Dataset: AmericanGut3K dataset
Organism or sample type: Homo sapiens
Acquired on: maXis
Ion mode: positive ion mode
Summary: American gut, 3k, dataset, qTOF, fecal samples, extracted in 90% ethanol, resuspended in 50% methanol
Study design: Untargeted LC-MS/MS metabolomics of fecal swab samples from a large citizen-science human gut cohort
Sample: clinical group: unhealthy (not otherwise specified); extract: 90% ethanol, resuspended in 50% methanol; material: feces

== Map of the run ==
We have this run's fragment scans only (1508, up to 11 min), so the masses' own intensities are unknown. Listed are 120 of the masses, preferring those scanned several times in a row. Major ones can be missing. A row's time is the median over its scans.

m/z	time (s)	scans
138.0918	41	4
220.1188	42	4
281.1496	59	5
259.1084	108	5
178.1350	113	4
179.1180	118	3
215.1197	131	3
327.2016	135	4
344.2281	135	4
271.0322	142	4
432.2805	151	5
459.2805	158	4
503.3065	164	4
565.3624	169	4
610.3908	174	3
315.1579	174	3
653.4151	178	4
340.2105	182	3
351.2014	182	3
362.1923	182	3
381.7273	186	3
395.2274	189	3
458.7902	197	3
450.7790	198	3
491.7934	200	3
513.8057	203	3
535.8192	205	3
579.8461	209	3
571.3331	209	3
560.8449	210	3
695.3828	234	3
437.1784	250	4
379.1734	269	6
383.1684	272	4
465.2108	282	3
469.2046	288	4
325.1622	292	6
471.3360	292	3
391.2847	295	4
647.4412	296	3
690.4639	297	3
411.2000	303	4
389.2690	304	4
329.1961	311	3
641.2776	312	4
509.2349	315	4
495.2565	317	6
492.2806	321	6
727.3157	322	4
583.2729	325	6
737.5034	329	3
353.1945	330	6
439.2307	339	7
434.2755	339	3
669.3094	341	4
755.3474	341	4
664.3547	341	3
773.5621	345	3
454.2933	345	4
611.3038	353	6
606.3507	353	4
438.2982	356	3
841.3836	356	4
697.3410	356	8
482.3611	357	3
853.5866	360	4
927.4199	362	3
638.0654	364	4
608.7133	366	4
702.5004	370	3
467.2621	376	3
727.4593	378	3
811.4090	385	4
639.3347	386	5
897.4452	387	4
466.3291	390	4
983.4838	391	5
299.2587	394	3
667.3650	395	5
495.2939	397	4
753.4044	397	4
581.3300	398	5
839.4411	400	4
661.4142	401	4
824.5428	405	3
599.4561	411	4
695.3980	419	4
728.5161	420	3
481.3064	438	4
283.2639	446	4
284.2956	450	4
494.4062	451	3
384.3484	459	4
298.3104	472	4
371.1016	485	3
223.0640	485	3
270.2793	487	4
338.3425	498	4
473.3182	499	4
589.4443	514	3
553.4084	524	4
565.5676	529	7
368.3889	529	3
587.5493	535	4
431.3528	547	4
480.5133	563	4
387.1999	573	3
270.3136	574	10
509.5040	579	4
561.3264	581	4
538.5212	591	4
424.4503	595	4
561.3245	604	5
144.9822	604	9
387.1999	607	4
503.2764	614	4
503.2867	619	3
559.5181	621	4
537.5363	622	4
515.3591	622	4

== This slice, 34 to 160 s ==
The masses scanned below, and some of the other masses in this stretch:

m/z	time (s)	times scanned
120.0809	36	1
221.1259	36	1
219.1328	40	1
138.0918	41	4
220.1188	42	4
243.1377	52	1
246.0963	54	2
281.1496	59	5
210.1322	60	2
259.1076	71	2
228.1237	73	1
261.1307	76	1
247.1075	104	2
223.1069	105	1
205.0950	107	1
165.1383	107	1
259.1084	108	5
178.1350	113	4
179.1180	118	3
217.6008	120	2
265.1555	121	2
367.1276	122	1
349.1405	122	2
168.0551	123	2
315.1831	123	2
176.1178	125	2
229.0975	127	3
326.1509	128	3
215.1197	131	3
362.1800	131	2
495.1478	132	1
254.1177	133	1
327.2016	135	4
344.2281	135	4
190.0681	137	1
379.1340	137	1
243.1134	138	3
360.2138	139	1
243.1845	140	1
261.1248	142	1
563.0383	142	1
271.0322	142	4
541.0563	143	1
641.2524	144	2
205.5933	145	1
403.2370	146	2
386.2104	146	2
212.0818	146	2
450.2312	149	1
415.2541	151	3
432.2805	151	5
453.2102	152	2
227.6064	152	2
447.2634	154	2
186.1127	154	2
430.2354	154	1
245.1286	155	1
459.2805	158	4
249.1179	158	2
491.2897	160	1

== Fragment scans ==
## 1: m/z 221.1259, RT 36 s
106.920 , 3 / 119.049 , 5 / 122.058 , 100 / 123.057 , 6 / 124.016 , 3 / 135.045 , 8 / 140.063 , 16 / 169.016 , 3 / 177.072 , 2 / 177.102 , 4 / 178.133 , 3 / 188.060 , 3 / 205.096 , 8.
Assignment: The ion is C10H18N2NaO2+. This scan alone may not settle the call. Confidence 0.96.
Fragment ions: 119.049 C8H7O+; 122.058 C5H9NNaO+ loss of C5H9NO

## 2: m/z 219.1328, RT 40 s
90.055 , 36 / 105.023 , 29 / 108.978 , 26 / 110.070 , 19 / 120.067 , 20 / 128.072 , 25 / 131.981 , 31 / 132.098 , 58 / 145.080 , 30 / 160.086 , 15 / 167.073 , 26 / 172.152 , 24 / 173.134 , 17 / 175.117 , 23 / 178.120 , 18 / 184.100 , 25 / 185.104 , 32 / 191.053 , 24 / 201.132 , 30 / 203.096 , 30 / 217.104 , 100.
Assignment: Ion formula probably C9H19N2O4+. This scan alone may not settle the call.

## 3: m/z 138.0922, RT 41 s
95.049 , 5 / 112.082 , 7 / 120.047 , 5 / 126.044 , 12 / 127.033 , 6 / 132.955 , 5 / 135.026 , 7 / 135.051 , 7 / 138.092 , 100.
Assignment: The ion is C8H12NO+. This scan alone may not settle the call.

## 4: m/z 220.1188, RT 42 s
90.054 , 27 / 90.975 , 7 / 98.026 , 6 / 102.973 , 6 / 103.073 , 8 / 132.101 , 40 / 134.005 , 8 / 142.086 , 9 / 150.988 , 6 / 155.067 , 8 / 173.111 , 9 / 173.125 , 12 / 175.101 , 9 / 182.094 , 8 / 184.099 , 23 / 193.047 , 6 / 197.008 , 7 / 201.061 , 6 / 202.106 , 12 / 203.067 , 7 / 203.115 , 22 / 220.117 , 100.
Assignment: [M+H]+ of C9H17NO5; best candidate, uncertain: pantothenic acid, CC(C)(CO)C(O)C(=O)NCCC(=O)O.

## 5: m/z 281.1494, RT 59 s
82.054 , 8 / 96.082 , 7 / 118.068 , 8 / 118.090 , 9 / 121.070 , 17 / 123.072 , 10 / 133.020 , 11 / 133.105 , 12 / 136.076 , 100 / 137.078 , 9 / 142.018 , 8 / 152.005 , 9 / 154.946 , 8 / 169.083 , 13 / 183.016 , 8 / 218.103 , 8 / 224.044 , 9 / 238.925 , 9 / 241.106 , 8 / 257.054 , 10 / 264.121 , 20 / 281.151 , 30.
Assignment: Tentatively Tyrosyl-Valine, CC(C)C(NC(=O)C(N)Cc1ccc(O)cc1)C(=O)O or a related isomer (C14H20N2O4, [M+H]+). Confidence 0.58.
Possible structures for C14H20N2O4 [M+H]+ (probability): Tyrosyl-Valine, CC(C)C(NC(=O)C(N)Cc1ccc(O)cc1)C(=O)O (14%); something else (86%)
Fragment ions: 136.076 C8H10NO+; 264.121 C14H18NO4+ loss of NH3; 281.151 precursor

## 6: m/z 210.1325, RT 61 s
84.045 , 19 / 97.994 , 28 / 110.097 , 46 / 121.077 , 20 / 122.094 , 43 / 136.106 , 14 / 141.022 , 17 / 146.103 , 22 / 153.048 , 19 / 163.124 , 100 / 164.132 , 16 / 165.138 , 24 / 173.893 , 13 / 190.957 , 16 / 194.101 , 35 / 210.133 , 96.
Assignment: Low-mass fragments fit 110.097 C7H12N+.

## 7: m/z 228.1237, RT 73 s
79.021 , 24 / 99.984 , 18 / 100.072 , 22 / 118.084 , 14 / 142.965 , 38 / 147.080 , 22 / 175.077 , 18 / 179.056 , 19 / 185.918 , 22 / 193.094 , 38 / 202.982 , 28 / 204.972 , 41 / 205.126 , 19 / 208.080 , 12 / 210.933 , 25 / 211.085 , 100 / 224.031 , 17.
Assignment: Ion formula probably C11H18NO4+. This scan alone may not settle the call. Some main peaks are unassigned, so the spectrum may be mixed.

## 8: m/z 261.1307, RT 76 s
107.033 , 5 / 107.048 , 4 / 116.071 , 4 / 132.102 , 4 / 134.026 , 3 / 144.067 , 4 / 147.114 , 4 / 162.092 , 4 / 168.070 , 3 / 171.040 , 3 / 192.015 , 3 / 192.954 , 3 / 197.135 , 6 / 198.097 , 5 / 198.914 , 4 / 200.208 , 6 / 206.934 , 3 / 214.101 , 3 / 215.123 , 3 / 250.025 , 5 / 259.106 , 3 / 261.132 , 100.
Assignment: Ion formula probably C10H22NaO6+. This ion alone may not settle the call.

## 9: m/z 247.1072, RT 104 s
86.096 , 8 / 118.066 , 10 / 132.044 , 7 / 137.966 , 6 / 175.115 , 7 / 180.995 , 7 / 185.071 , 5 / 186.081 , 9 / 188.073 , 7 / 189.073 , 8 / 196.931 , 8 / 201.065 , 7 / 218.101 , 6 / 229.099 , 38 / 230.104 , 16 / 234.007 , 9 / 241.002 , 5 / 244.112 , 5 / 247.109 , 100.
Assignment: Likely formula C13H14N2O3 ([M+H]+, ion C13H15N2O3+).

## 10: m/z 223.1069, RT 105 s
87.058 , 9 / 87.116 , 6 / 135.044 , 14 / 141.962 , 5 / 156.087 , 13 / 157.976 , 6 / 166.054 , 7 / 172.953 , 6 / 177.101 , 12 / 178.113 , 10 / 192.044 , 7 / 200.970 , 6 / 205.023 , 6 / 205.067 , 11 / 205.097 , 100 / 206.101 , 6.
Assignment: Likely formula C11H14N2O3 ([M+H]+, ion C11H15N2O3+). Confidence 0.72.
Fragment ions: 135.044 C8H7O2+ loss of C3H8N2O; 177.101 C10H13N2O+ loss of CH2O2; 205.097 C11H13N2O2+ loss of H2O

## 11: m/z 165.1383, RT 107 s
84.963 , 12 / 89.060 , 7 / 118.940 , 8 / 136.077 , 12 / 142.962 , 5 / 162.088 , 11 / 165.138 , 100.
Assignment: Ion formula probably C10H17N2+.

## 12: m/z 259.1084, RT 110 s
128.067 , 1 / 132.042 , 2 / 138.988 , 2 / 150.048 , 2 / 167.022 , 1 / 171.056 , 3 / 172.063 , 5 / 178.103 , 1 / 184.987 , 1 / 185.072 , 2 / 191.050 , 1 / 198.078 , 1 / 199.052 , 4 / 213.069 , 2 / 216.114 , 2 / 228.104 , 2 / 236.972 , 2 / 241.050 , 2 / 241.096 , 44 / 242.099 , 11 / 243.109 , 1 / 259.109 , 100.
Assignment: Ranked ion formulas (unconfirmed): C14H15N2O3+ 0.72. Top candidate: [M+H]+ of C14H14N2O3. If C14H15N2O3+: fragment formulas: 241.096 C14H13N2O2+, 185.072 C11H9N2O+.

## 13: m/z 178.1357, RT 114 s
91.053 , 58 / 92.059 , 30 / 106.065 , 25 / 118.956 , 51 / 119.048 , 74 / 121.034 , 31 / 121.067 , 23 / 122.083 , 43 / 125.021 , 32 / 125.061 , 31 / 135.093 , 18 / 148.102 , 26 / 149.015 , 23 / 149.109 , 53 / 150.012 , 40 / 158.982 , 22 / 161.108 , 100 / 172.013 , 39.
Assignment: Low-mass fragments fit 106.065 C7H8N+.

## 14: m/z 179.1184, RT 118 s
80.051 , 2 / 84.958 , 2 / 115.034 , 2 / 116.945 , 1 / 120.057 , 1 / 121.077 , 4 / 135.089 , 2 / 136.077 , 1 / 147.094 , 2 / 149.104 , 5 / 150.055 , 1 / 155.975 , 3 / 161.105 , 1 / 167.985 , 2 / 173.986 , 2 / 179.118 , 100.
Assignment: Ion formula probably C10H15N2O+.

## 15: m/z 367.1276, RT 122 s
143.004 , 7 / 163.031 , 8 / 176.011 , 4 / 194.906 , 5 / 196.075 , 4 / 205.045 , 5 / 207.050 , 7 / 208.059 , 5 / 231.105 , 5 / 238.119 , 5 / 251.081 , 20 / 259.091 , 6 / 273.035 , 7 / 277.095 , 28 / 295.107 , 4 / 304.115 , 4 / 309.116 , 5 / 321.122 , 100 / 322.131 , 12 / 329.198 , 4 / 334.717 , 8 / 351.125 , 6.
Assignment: Ion formula probably C20H19N2O5+. Confidence 0.55.
Fragment ions: 196.075 C13H10NO+; 208.059 C10H10NO4+; 251.081 C15H11N2O2+; 277.095 C17H13N2O2+ loss of C3H6O3; 295.107 C17H15N2O3+ loss of C3H4O2; 321.122 C19H17N2O3+ loss of CH2O2; 322.131 C19H18N2O3+•

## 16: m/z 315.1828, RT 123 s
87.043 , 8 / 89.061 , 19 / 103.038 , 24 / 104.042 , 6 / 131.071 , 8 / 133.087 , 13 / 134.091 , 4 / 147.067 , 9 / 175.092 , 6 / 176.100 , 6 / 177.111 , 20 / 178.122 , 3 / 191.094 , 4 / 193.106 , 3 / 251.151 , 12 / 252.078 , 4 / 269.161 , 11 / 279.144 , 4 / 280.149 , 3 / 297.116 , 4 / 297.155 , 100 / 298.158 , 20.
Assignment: Probably not a sample metabolite as such: magnesium adduct ion, MgC15H31O3S+. Confidence 0.50.

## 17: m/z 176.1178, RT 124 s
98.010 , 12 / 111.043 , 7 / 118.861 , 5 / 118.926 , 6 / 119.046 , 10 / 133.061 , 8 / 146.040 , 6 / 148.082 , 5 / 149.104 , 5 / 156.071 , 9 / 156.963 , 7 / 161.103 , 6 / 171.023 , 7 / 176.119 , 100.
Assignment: Ion formula probably C10H14N3+. This scan alone may not settle the call.

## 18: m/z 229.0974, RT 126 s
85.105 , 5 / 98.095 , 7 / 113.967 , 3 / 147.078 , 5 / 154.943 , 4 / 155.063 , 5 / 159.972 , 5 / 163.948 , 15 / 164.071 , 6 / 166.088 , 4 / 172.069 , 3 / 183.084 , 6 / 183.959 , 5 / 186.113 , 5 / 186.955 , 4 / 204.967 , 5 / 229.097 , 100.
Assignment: The ion is C13H13N2O2+. This scan alone may not settle the call.

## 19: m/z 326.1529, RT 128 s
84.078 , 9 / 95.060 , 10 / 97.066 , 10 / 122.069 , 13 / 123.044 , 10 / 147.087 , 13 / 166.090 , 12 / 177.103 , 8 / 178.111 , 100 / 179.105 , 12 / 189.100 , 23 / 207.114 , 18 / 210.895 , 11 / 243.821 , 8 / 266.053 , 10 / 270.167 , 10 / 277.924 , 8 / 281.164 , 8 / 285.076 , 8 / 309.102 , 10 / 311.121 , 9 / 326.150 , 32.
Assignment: Low-mass fragments fit 123.044 C7H7O2+, 95.060 C5H7N2+.

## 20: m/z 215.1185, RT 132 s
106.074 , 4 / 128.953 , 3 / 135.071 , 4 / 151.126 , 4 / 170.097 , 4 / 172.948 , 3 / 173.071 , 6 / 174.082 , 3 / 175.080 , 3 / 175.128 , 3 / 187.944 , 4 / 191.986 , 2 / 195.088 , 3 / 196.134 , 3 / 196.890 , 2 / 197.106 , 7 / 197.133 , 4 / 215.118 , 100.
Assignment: Ion formula probably C13H15N2O+. This scan alone may not settle the call.

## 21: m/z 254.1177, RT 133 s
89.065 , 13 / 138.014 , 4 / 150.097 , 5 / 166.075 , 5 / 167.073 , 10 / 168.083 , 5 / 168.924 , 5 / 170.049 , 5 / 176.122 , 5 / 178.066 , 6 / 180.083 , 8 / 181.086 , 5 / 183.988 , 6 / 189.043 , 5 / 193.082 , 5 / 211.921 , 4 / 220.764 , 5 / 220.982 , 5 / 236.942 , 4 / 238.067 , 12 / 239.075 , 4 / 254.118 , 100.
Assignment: Ion formula probably C16H16NO2+.

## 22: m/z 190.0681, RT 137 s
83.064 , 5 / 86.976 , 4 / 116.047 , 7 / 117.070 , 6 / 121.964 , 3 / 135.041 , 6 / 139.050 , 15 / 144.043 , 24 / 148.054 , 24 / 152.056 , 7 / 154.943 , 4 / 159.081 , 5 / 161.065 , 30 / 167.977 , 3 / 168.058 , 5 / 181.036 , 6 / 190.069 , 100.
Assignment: Low-mass fragments fit 117.070 C9H9+.

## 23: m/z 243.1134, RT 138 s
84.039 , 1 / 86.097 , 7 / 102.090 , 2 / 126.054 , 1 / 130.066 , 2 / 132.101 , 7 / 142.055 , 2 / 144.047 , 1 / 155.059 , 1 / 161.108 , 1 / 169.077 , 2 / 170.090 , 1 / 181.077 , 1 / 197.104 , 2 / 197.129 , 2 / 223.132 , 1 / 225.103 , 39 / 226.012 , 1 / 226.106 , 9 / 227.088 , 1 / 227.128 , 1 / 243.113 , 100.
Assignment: Ion formula probably C14H15N2O2+. This scan alone may not settle the call. Confidence 0.77.
Fragment ions: 225.103 C14H13N2O+ loss of H2O; 243.113 precursor

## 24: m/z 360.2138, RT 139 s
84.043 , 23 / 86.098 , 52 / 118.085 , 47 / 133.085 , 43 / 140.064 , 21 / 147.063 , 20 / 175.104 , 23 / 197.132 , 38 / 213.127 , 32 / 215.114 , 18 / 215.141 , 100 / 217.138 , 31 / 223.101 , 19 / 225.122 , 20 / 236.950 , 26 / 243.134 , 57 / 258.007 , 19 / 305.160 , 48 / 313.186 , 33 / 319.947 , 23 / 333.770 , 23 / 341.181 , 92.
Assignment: Ion formula probably C16H30N3O6+. This scan alone may not settle the call.

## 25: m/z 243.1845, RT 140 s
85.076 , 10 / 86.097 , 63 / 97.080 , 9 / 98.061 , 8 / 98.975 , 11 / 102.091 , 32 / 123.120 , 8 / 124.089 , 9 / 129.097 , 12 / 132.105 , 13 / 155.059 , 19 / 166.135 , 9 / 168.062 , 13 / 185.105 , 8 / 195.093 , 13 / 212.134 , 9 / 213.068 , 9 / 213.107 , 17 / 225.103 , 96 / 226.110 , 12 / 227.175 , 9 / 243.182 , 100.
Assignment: Low-mass fragments fit 86.097 C5H12N+, 85.076 C4H9N2+. Commonly read as 86.097 (leucine or isoleucine immonium), though other structures fit.

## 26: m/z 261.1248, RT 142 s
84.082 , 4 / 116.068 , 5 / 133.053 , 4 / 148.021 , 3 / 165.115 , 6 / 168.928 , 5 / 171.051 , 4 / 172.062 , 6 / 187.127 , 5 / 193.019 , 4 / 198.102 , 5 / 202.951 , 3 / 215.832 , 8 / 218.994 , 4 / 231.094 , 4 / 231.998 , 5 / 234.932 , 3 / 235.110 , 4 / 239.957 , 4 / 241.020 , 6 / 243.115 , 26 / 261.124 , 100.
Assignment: Ion formula probably C14H17N2O3+. This scan alone may not settle the call.

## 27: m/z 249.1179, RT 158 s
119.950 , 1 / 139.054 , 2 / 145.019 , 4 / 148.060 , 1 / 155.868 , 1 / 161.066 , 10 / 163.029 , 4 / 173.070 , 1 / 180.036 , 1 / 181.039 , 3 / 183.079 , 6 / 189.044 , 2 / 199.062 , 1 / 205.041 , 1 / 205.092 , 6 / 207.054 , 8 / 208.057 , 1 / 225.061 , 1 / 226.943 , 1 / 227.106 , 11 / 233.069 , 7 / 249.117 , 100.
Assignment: Unassigned.

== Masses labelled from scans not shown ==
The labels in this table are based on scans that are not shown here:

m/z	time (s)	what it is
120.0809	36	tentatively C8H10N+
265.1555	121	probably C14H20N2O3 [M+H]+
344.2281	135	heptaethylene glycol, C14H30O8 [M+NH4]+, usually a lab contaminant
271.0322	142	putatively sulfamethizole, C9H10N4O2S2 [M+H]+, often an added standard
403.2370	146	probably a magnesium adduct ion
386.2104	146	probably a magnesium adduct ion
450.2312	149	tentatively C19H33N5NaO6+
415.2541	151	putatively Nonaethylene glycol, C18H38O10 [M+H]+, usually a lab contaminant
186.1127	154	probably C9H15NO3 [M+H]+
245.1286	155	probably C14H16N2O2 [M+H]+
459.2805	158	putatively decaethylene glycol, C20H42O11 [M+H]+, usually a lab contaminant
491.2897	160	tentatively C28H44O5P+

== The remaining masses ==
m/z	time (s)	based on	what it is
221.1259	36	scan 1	probably C10H18N2NaO2+
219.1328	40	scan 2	tentatively C9H19N2O4+
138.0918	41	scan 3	probably C8H12NO+
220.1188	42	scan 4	tentatively pantothenic acid, C9H17NO5 [M+H]+
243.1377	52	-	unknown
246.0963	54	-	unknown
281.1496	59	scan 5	tentatively Tyrosyl-Valine or an isomer, C14H20N2O4 [M+H]+
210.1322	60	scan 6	unknown
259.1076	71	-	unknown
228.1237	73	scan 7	tentatively C11H18NO4+ (the spectrum may be mixed)
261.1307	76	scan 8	tentatively C10H22NaO6+
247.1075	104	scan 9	probably C13H14N2O3 [M+H]+
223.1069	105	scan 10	probably C11H14N2O3 [M+H]+
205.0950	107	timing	probably [M+H-H2O]+ of the molecule that gives 223.1069 (C11H14N2O3)
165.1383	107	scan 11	tentatively C10H17N2+
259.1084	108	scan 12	unknown
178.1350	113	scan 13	unknown
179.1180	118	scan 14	tentatively C10H15N2O+
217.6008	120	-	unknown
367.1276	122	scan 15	tentatively C20H19N2O5+
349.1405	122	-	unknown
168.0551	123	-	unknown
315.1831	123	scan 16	probably a magnesium adduct ion
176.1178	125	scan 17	tentatively C10H14N3+
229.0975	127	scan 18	probably C13H13N2O2+
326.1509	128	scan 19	unknown
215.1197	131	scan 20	tentatively C13H15N2O+
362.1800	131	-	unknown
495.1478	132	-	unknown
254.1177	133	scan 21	tentatively C16H16NO2+
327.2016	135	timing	probably [M+H]+ of the molecule that gives 344.2281 (heptaethylene glycol), usually a lab contaminant
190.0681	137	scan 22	unknown
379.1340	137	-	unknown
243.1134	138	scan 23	tentatively C14H15N2O2+
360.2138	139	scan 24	tentatively C16H30N3O6+
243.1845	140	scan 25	unknown
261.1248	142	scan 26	tentatively C14H17N2O3+
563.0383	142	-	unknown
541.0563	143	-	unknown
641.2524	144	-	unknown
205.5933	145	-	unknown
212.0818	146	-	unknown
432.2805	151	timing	probably [M+NH4]+ of the molecule that gives 415.2541 (putatively Nonaethylene glycol), usually a lab contaminant
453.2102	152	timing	probably [M+K]+ of the molecule that gives 415.2541 (putatively Nonaethylene glycol), usually a lab contaminant
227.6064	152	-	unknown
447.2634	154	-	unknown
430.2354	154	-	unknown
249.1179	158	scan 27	unknown

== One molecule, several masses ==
- At 105 s, 2 masses probably come from one molecule, C11H14N2O3: 223.1069 [M+H]+ and 205.0950 [M+H-H2O]+.
- At 135 s, 2 masses probably come from one molecule, heptaethylene glycol (C14H30O8), usually a lab contaminant: 344.2281 [M+NH4]+ and 327.2016 [M+H]+.
- At 151 s, 3 masses probably come from one molecule, putatively Nonaethylene glycol (C18H38O10), usually a lab contaminant: 415.2541 [M+H]+, 432.2805 [M+NH4]+ and 453.2102 [M+K]+.